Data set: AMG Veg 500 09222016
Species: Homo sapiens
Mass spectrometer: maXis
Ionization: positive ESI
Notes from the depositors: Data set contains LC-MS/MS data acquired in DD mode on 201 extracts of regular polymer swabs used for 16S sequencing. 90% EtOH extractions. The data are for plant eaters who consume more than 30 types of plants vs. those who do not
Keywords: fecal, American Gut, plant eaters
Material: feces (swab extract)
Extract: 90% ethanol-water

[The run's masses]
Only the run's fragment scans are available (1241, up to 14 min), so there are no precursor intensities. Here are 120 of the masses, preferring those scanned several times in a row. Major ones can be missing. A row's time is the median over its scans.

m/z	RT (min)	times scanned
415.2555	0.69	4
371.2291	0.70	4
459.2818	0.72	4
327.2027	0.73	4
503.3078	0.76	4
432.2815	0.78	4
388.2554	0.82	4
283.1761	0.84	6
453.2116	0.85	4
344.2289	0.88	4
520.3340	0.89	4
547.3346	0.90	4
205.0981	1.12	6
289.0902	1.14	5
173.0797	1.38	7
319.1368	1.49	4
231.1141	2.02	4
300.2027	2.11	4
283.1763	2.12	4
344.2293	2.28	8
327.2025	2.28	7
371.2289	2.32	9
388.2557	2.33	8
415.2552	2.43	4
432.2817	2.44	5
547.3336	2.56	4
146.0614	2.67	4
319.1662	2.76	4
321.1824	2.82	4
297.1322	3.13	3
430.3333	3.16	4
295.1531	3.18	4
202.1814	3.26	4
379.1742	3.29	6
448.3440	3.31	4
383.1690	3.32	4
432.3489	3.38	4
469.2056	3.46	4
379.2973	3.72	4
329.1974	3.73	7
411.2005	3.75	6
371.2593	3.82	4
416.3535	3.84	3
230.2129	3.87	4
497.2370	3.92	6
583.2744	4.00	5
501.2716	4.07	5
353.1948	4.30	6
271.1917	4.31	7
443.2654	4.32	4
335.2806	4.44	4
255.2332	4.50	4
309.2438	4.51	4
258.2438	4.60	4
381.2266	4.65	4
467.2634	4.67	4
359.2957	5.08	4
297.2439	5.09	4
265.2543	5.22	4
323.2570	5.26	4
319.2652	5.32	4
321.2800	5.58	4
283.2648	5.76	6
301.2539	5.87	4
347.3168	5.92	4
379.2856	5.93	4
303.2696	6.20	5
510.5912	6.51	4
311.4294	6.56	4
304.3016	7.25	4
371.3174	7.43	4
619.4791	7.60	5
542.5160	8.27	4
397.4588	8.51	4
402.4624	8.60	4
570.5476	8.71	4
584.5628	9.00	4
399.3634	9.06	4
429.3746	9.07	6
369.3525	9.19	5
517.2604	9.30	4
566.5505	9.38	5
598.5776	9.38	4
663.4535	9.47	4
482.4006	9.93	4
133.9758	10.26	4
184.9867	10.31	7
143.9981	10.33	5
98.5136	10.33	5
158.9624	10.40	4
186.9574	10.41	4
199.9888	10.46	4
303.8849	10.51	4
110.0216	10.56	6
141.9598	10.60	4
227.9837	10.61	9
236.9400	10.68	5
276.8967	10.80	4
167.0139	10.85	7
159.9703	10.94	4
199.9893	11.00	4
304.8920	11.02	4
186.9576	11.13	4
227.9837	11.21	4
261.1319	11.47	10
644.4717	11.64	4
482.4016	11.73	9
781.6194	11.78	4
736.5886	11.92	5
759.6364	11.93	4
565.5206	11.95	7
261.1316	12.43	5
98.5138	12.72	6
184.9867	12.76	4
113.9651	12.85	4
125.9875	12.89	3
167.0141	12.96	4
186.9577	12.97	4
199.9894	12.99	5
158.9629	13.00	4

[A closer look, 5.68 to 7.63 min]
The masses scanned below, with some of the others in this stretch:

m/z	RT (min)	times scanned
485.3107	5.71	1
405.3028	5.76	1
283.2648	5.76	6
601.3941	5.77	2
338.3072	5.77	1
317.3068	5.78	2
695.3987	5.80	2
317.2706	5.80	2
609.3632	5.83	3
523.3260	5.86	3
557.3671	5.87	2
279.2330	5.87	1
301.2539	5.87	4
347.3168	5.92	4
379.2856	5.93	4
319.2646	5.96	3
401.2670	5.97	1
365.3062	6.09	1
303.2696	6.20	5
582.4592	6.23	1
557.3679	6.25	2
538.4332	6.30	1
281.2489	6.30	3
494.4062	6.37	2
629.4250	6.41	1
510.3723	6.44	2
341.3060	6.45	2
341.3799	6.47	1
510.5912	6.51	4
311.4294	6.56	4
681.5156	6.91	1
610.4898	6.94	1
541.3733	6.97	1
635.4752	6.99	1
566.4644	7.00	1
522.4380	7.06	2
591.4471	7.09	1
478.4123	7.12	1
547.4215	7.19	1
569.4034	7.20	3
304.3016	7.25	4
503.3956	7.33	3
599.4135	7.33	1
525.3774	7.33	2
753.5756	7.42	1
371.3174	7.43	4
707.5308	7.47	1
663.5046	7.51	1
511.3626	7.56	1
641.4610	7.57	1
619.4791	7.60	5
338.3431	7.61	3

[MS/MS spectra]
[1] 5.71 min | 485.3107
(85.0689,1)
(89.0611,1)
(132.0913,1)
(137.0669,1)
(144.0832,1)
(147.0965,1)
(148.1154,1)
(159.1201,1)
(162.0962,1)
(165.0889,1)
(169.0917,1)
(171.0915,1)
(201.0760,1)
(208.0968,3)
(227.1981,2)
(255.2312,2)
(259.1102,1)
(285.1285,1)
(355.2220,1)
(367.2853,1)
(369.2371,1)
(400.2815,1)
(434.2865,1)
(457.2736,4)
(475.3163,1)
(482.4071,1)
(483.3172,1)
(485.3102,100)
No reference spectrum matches. No confident formula. Small ions: 89.0611 C4H9O2+.

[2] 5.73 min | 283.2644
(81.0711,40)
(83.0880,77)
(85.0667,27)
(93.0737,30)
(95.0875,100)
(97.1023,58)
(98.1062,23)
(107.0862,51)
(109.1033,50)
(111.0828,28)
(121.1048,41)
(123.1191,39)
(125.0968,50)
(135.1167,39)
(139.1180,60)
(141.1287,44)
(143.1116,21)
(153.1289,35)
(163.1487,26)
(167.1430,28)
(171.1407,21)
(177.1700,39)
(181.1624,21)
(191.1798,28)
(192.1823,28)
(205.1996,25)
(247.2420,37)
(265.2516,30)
The ion is C18H35O2+. This scan alone may not settle the call. Much of the strong signal is not assigned to this ion.

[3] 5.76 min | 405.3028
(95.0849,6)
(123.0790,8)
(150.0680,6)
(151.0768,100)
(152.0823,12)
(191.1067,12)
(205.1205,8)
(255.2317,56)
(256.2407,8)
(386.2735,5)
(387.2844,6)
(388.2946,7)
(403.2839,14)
Best ion formula, uncertain: C25H41O4+. This scan alone may not settle the call. (p = 0.55).
Peak formulas, by exact mass: 151.0768 C9H11O2+
Ranked candidates for C25H40O4 [M+H]+: 11'-Carboxy-gamma-chromanol, Cc1c(O)cc2c(c1C)OC(C)(CCCC(C)CCCC(C)CCC(=O)O)CC2, p=0.35; something else, p=0.65

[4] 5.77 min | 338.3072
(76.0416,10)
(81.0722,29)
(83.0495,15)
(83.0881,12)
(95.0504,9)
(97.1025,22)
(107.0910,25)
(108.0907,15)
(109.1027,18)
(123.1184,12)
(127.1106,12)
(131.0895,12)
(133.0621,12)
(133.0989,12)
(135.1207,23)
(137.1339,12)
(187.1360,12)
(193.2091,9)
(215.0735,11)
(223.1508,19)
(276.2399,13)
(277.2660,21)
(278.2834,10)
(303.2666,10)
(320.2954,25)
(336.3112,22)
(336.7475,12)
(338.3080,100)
Best ion formula, uncertain: C21H40NO2+.

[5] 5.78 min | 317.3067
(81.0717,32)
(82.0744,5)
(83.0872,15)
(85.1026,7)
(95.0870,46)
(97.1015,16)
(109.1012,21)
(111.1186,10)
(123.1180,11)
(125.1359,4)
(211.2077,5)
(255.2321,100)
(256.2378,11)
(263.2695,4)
C19H41O3+; most likely C19H40O3 as [M+H]+. No structure assigned. (p = 0.96). Likely class: Fatty Acyls.
Peak formulas, by exact mass: 85.1026 C6H13+; 95.0870 C7H11+; 97.1015 C7H13+; 109.1012 C8H13+; 123.1180 C9H15+; 255.2321 C16H31O2+

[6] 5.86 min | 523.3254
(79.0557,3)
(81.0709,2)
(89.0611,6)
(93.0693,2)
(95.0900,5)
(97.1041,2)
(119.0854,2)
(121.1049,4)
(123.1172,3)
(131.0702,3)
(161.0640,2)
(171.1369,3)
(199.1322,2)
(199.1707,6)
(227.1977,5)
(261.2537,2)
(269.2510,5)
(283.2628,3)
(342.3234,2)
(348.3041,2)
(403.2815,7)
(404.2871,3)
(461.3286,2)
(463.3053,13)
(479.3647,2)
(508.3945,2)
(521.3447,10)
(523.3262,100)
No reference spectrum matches. No confident formula. Losses from the precursor: C2H4O2 to 463.3053. Small ions: 123.1172 C9H15+, 89.0611 C4H9O2+, 81.0709 C6H9+.

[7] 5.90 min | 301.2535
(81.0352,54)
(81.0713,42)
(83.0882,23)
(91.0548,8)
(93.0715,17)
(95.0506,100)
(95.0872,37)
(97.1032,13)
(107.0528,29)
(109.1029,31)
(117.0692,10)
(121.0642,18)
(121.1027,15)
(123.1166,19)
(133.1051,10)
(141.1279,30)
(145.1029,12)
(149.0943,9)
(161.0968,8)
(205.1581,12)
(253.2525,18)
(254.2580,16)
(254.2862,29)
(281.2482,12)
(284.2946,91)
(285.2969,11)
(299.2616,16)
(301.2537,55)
The ion is C21H33O+. This scan alone may not settle the call. Much of the strong signal is not assigned to this ion.

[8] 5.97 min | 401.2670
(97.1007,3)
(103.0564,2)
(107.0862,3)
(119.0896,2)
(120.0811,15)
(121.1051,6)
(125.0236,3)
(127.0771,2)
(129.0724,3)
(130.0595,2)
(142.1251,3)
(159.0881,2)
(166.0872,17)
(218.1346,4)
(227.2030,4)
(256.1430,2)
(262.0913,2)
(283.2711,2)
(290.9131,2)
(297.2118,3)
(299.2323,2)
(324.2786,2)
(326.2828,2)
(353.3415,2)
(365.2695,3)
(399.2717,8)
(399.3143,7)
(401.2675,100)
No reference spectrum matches. No confident formula. Small ions: 120.0811 C8H10N+, 107.0862 C8H11+.

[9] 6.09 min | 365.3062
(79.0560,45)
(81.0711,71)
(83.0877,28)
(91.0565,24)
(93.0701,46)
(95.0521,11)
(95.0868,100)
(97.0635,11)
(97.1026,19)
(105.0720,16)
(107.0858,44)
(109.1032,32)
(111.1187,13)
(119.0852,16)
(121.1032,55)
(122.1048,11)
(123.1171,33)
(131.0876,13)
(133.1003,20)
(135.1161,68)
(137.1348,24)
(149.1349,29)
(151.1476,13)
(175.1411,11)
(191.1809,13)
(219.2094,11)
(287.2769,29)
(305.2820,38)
The ion is C23H41O3+. This scan alone may not settle the call.

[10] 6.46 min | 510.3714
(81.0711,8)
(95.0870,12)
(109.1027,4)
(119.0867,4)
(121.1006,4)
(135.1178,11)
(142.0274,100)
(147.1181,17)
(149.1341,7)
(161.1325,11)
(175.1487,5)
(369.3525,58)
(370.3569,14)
C29H52NO4P, [M+H]+, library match (level 2). SMILES CC(C)CCCC(C)C1CCC2C3CC=C4CC(OP(=O)(O)OCCN)CCC4(C)C3CCC12C.
Peak formulas, by exact mass: 81.0711 C6H9+; 95.0870 C7H11+; 109.1027 C8H13+; 119.0867 C9H11+; 135.1178 C10H15+; 142.0274 C2H9NO4P+; 147.1181 C11H15+; 149.1341 C11H17+; 175.1487 C13H19+; 369.3525 C27H45+ from *C1CCC2(C)C(=CCC3C2CCC2(C)C(C(C)CCCC(C)C)CCC32)C1

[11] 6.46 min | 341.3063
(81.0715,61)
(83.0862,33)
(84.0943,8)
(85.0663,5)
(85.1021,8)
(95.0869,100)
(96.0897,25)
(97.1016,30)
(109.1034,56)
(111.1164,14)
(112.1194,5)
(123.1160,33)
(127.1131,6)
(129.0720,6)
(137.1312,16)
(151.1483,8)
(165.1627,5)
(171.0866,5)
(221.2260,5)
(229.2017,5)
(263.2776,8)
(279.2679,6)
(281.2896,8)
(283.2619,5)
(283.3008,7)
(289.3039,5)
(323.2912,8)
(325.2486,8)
Best ion formula, uncertain: C21H41O3+. Another ion of the same compound would help confirm this.

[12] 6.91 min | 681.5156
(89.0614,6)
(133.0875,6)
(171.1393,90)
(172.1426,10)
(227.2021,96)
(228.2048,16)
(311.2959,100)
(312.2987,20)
Tentatively CCCCCCCCCCCCCCCCCC(=O)OCCOCCOCCOCCOCCOCCOCCOCCOCCO or a related isomer (C36H72O11, [M+H]+). (p = 0.54).
Peak formulas, by exact mass: 133.0875 C6H13O3+; 171.1393 C10H19O2+; 227.2021 C14H27O2+; 311.2959 C20H39O2+

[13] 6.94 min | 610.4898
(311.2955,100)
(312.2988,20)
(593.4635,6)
Tentatively CCCCCCCCCCCCCCCCCC(=O)OCCOCCOCCOCCOCCOCCOCCO or a related isomer (C32H64O9, [M+NH4]+). (p = 0.58). Likely class: Fatty Acyls.
Peak formulas, by exact mass: 311.2955 C20H39O2+; 593.4635 C32H65O9+ (loss of NH3)

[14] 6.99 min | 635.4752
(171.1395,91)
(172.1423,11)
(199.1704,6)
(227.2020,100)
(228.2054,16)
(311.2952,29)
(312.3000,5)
Tentatively CCCCCCCCCCCC(=O)OCCOCCOCCOCCOCCOCCOCCOC(=O)CCCCCCC or a related isomer (C34H66O10, [M+H]+). (p = 0.69).
Peak formulas, by exact mass: 171.1395 C10H19O2+; 199.1704 C12H23O2+; 227.2020 C14H27O2+; 311.2952 C20H39O2+

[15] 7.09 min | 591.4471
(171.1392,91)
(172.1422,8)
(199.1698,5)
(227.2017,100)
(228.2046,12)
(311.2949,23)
Likely CCCCCCCCCCCC(=O)OCCOCCOCCOCCOCCOCCOC(=O)CCCCCCC or a close isomer (C32H62O9, [M+H]+). (p = 0.73).
Peak formulas, by exact mass: 171.1392 C10H19O2+; 199.1698 C12H23O2+; 227.2017 C14H27O2+; 311.2949 C20H39O2+

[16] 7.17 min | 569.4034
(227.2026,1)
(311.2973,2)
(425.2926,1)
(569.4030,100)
Tentatively CCCCCCCCCCCC(=O)OCCOCCOCCOCCOCCOC(=O)CCCCCCC or a related isomer (C30H58O8, [M+Na]+). (p = 0.64). Likely class: Glycerolipids. Another ion of the same compound would help confirm this.
Peak formulas, by exact mass: 227.2026 C14H27O2+; 311.2973 C20H39O2+; 569.4030 C30H58NaO8+ precursor

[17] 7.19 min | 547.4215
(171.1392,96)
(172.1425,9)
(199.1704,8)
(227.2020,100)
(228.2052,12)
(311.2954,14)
Comes out with scan 16, and the two masses fit one molecule, C30H58O8, as [M+Na]+ there and [M+H]+ here. Tentatively CCCCCCCCCCCC(=O)OCCOCCOCCOCCOCCOC(=O)CCCCCCC or a related isomer (C30H58O8, [M+H]+). (p = 0.70). Likely class: Glycerolipids.
Peak formulas, by exact mass: 171.1392 C10H19O2+; 199.1704 C12H23O2+; 227.2020 C14H27O2+; 311.2954 C20H39O2+

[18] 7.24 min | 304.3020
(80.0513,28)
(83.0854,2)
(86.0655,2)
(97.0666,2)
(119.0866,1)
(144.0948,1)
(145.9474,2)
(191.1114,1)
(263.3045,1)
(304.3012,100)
The ion is C21H38N+. This scan alone may not settle the call.

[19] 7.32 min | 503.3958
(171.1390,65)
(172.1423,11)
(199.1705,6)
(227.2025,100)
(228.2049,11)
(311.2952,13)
Tentatively CCCCCCCCCCCC(=O)OCCOCCOCCOCCOC(=O)CCCCCCC or a related isomer (C28H54O7, [M+H]+). (p = 0.67).
Peak formulas, by exact mass: 171.1390 C10H19O2+; 199.1705 C12H23O2+; 227.2025 C14H27O2+; 311.2952 C20H39O2+

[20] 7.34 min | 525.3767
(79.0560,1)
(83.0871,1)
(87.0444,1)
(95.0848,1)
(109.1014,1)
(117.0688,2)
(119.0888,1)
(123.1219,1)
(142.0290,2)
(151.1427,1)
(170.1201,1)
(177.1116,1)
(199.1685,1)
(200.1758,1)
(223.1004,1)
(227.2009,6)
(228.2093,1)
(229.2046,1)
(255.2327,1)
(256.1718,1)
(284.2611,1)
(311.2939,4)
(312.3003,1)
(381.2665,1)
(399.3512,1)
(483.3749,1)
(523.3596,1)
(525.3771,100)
Elutes with scan 19, and the two masses fit one molecule, C28H54O7, as [M+H]+ there and [M+Na]+ here. So this ion is probably C28H54NaO7+.

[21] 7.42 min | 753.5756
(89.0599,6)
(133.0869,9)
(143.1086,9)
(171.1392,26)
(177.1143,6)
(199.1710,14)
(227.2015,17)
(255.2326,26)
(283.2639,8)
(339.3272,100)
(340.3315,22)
Best ion formula, uncertain: C40H81O12+. Another ion of the same compound would help confirm this. (p = 0.60).
Peak formulas, by exact mass: 89.0599 C4H9O2+; 133.0869 C6H13O3+; 143.1086 C8H15O2+; 171.1392 C10H19O2+; 177.1143 C8H17O4+; 199.1710 C12H23O2+; 227.2015 C14H27O2+; 255.2326 C16H31O2+; 283.2639 C18H35O2+; 339.3272 C22H43O2+

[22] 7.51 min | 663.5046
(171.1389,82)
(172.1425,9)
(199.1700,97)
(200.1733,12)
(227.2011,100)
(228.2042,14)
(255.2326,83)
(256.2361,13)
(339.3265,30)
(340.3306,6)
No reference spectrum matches. Candidate ion formulas, none certain: C36H71O10+ 0.69. If right, neutral C36H70O10, [M+H]+. If C36H71O10+: fragment formulas: 339.3265 C22H43O2+, 255.2326 C16H31O2+, 227.2011 C14H27O2+, 199.1700 C12H23O2+, 171.1389 C10H19O2+.

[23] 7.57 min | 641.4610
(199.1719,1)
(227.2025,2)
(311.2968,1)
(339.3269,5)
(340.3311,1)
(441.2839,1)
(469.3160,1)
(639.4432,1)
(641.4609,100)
Tentatively CCCCCCCCCCCC(=O)OCCOCCOCCOCCOCCOCCOC(=O)CCCCCCCCC or a related isomer (C34H66O9, [M+Na]+). (p = 0.62).
Peak formulas, by exact mass: 227.2025 C14H27O2+; 311.2968 C20H39O2+; 339.3269 C22H43O2+; 441.2839 C22H42NaO7+; 469.3160 C24H46NaO7+; 641.4609 C34H66NaO9+ precursor

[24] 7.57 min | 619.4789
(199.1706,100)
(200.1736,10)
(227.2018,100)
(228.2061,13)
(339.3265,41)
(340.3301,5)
Comes out with scan 23, and together they fit one molecule, C34H66O9, as [M+Na]+ there and [M+H]+ here. Tentatively CCCCCCCCCCCC(=O)OCCOCCOCCOCCOCCOCCOC(=O)CCCCCCCCC or a related isomer (C34H66O9, [M+H]+). Another ion of the same compound would help confirm this. (p = 0.57).
Peak formulas, by exact mass: 199.1706 C12H23O2+; 227.2018 C14H27O2+; 339.3265 C22H43O2+

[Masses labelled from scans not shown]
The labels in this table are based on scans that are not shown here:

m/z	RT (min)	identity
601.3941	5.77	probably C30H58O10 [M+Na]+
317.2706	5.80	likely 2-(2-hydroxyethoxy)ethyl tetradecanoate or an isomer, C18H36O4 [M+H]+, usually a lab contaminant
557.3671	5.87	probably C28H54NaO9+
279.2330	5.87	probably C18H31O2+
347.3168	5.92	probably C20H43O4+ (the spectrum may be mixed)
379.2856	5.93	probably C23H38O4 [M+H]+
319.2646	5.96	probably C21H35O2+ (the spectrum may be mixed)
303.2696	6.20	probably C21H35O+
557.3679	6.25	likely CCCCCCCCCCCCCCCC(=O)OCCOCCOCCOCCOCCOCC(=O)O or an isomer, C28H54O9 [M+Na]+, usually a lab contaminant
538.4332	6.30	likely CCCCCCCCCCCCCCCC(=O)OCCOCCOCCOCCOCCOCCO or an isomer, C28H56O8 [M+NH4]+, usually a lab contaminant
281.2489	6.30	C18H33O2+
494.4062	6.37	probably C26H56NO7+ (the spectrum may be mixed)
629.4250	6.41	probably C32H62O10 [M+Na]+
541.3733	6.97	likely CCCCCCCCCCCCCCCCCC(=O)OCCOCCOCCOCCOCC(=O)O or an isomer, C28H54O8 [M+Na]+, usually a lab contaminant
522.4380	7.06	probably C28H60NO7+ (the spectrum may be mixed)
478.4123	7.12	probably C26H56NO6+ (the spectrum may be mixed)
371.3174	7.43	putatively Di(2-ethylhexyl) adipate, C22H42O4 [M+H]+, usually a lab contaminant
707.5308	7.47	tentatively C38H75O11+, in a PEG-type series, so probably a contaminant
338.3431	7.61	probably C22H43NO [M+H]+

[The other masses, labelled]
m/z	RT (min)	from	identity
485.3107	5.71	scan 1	unknown
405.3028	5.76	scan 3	tentatively C25H41O4+
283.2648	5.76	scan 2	probably C18H35O2+ (the spectrum may be mixed)
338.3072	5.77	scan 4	tentatively C21H40NO2+
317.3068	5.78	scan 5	probably C19H40O3 [M+H]+
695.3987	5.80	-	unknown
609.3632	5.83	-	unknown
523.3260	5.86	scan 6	unknown
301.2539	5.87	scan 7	probably C21H33O+ (the spectrum may be mixed)
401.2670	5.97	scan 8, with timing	probably [M+Na]+ of the molecule that gives 379.2856 (C23H38O4)
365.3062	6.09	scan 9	probably C23H41O3+
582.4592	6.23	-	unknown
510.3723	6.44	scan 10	putatively CC(C)CCCC(C)C1CCC2C3CC=C4CC(OP(=O)(O)OCCN)CCC4(C)C3CCC12C, C29H52NO4P [M+H]+
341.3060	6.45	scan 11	tentatively C21H41O3+
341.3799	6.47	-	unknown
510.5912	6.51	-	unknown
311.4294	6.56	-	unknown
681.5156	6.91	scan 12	tentatively CCCCCCCCCCCCCCCCCC(=O)OCCOCCOCCOCCOCCOCCOCCOCCOCCO or an isomer, C36H72O11 [M+H]+, usually a lab contaminant
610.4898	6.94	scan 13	tentatively CCCCCCCCCCCCCCCCCC(=O)OCCOCCOCCOCCOCCOCCOCCO or an isomer, C32H64O9 [M+NH4]+, usually a lab contaminant
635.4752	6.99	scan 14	tentatively CCCCCCCCCCCC(=O)OCCOCCOCCOCCOCCOCCOCCOC(=O)CCCCCCC or an isomer, C34H66O10 [M+H]+, usually a lab contaminant
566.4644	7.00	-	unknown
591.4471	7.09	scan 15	likely CCCCCCCCCCCC(=O)OCCOCCOCCOCCOCCOCCOC(=O)CCCCCCC or an isomer, C32H62O9 [M+H]+, usually a lab contaminant
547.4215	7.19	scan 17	tentatively CCCCCCCCCCCC(=O)OCCOCCOCCOCCOCCOC(=O)CCCCCCC or an isomer, C30H58O8 [M+H]+, usually a lab contaminant
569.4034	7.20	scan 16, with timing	probably [M+Na]+ of the molecule that gives 547.4215 (tentatively CCCCCCCCCCCC(=O)OCCOCCOCCOCCOCCOC(=O)CCCCCCC or an isomer), usually a lab contaminant
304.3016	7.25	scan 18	probably C21H38N+
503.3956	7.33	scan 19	tentatively CCCCCCCCCCCC(=O)OCCOCCOCCOCCOC(=O)CCCCCCC or an isomer, C28H54O7 [M+H]+, usually a lab contaminant
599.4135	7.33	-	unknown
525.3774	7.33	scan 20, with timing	probably [M+Na]+ of the molecule that gives 503.3956 (tentatively CCCCCCCCCCCC(=O)OCCOCCOCCOCCOC(=O)CCCCCCC or an isomer), usually a lab contaminant
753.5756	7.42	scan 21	tentatively C40H81O12+
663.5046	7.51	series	probably a PEG-type polymer or detergent, in a series with steps of C2H4O
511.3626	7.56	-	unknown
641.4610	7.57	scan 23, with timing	probably [M+Na]+ of the molecule that gives 619.4791 (C34H66O9), usually a lab contaminant
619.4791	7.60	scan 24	tentatively CCCCCCCCCCCC(=O)OCCOCCOCCOCCOCCOCCOC(=O)CCCCCCCCC or an isomer, C34H66O9 [M+H]+, usually a lab contaminant

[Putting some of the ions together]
- At 5.93 min, 2 masses probably come from one molecule, C23H38O4: 379.2856 [M+H]+ and 401.2670 [M+Na]+.
- At 7.19 min, 2 masses probably come from one molecule, tentatively CCCCCCCCCCCC(=O)OCCOCCOCCOCCOCCOC(=O)CCCCCCC or an isomer (C30H58O8), usually a lab contaminant: 547.4215 [M+H]+ and 569.4034 [M+Na]+.
- At 7.33 min, 2 masses probably come from one molecule, tentatively CCCCCCCCCCCC(=O)OCCOCCOCCOCCOC(=O)CCCCCCC or an isomer (C28H54O7), usually a lab contaminant: 503.3956 [M+H]+ and 525.3774 [M+Na]+.
- At 7.60 min, 2 masses probably come from one molecule, tentatively CCCCCCCCCCCC(=O)OCCOCCOCCOCCOCCOCCOC(=O)CCCCCCCCC or an isomer (C34H66O9), usually a lab contaminant: 619.4791 [M+H]+ and 641.4610 [M+Na]+.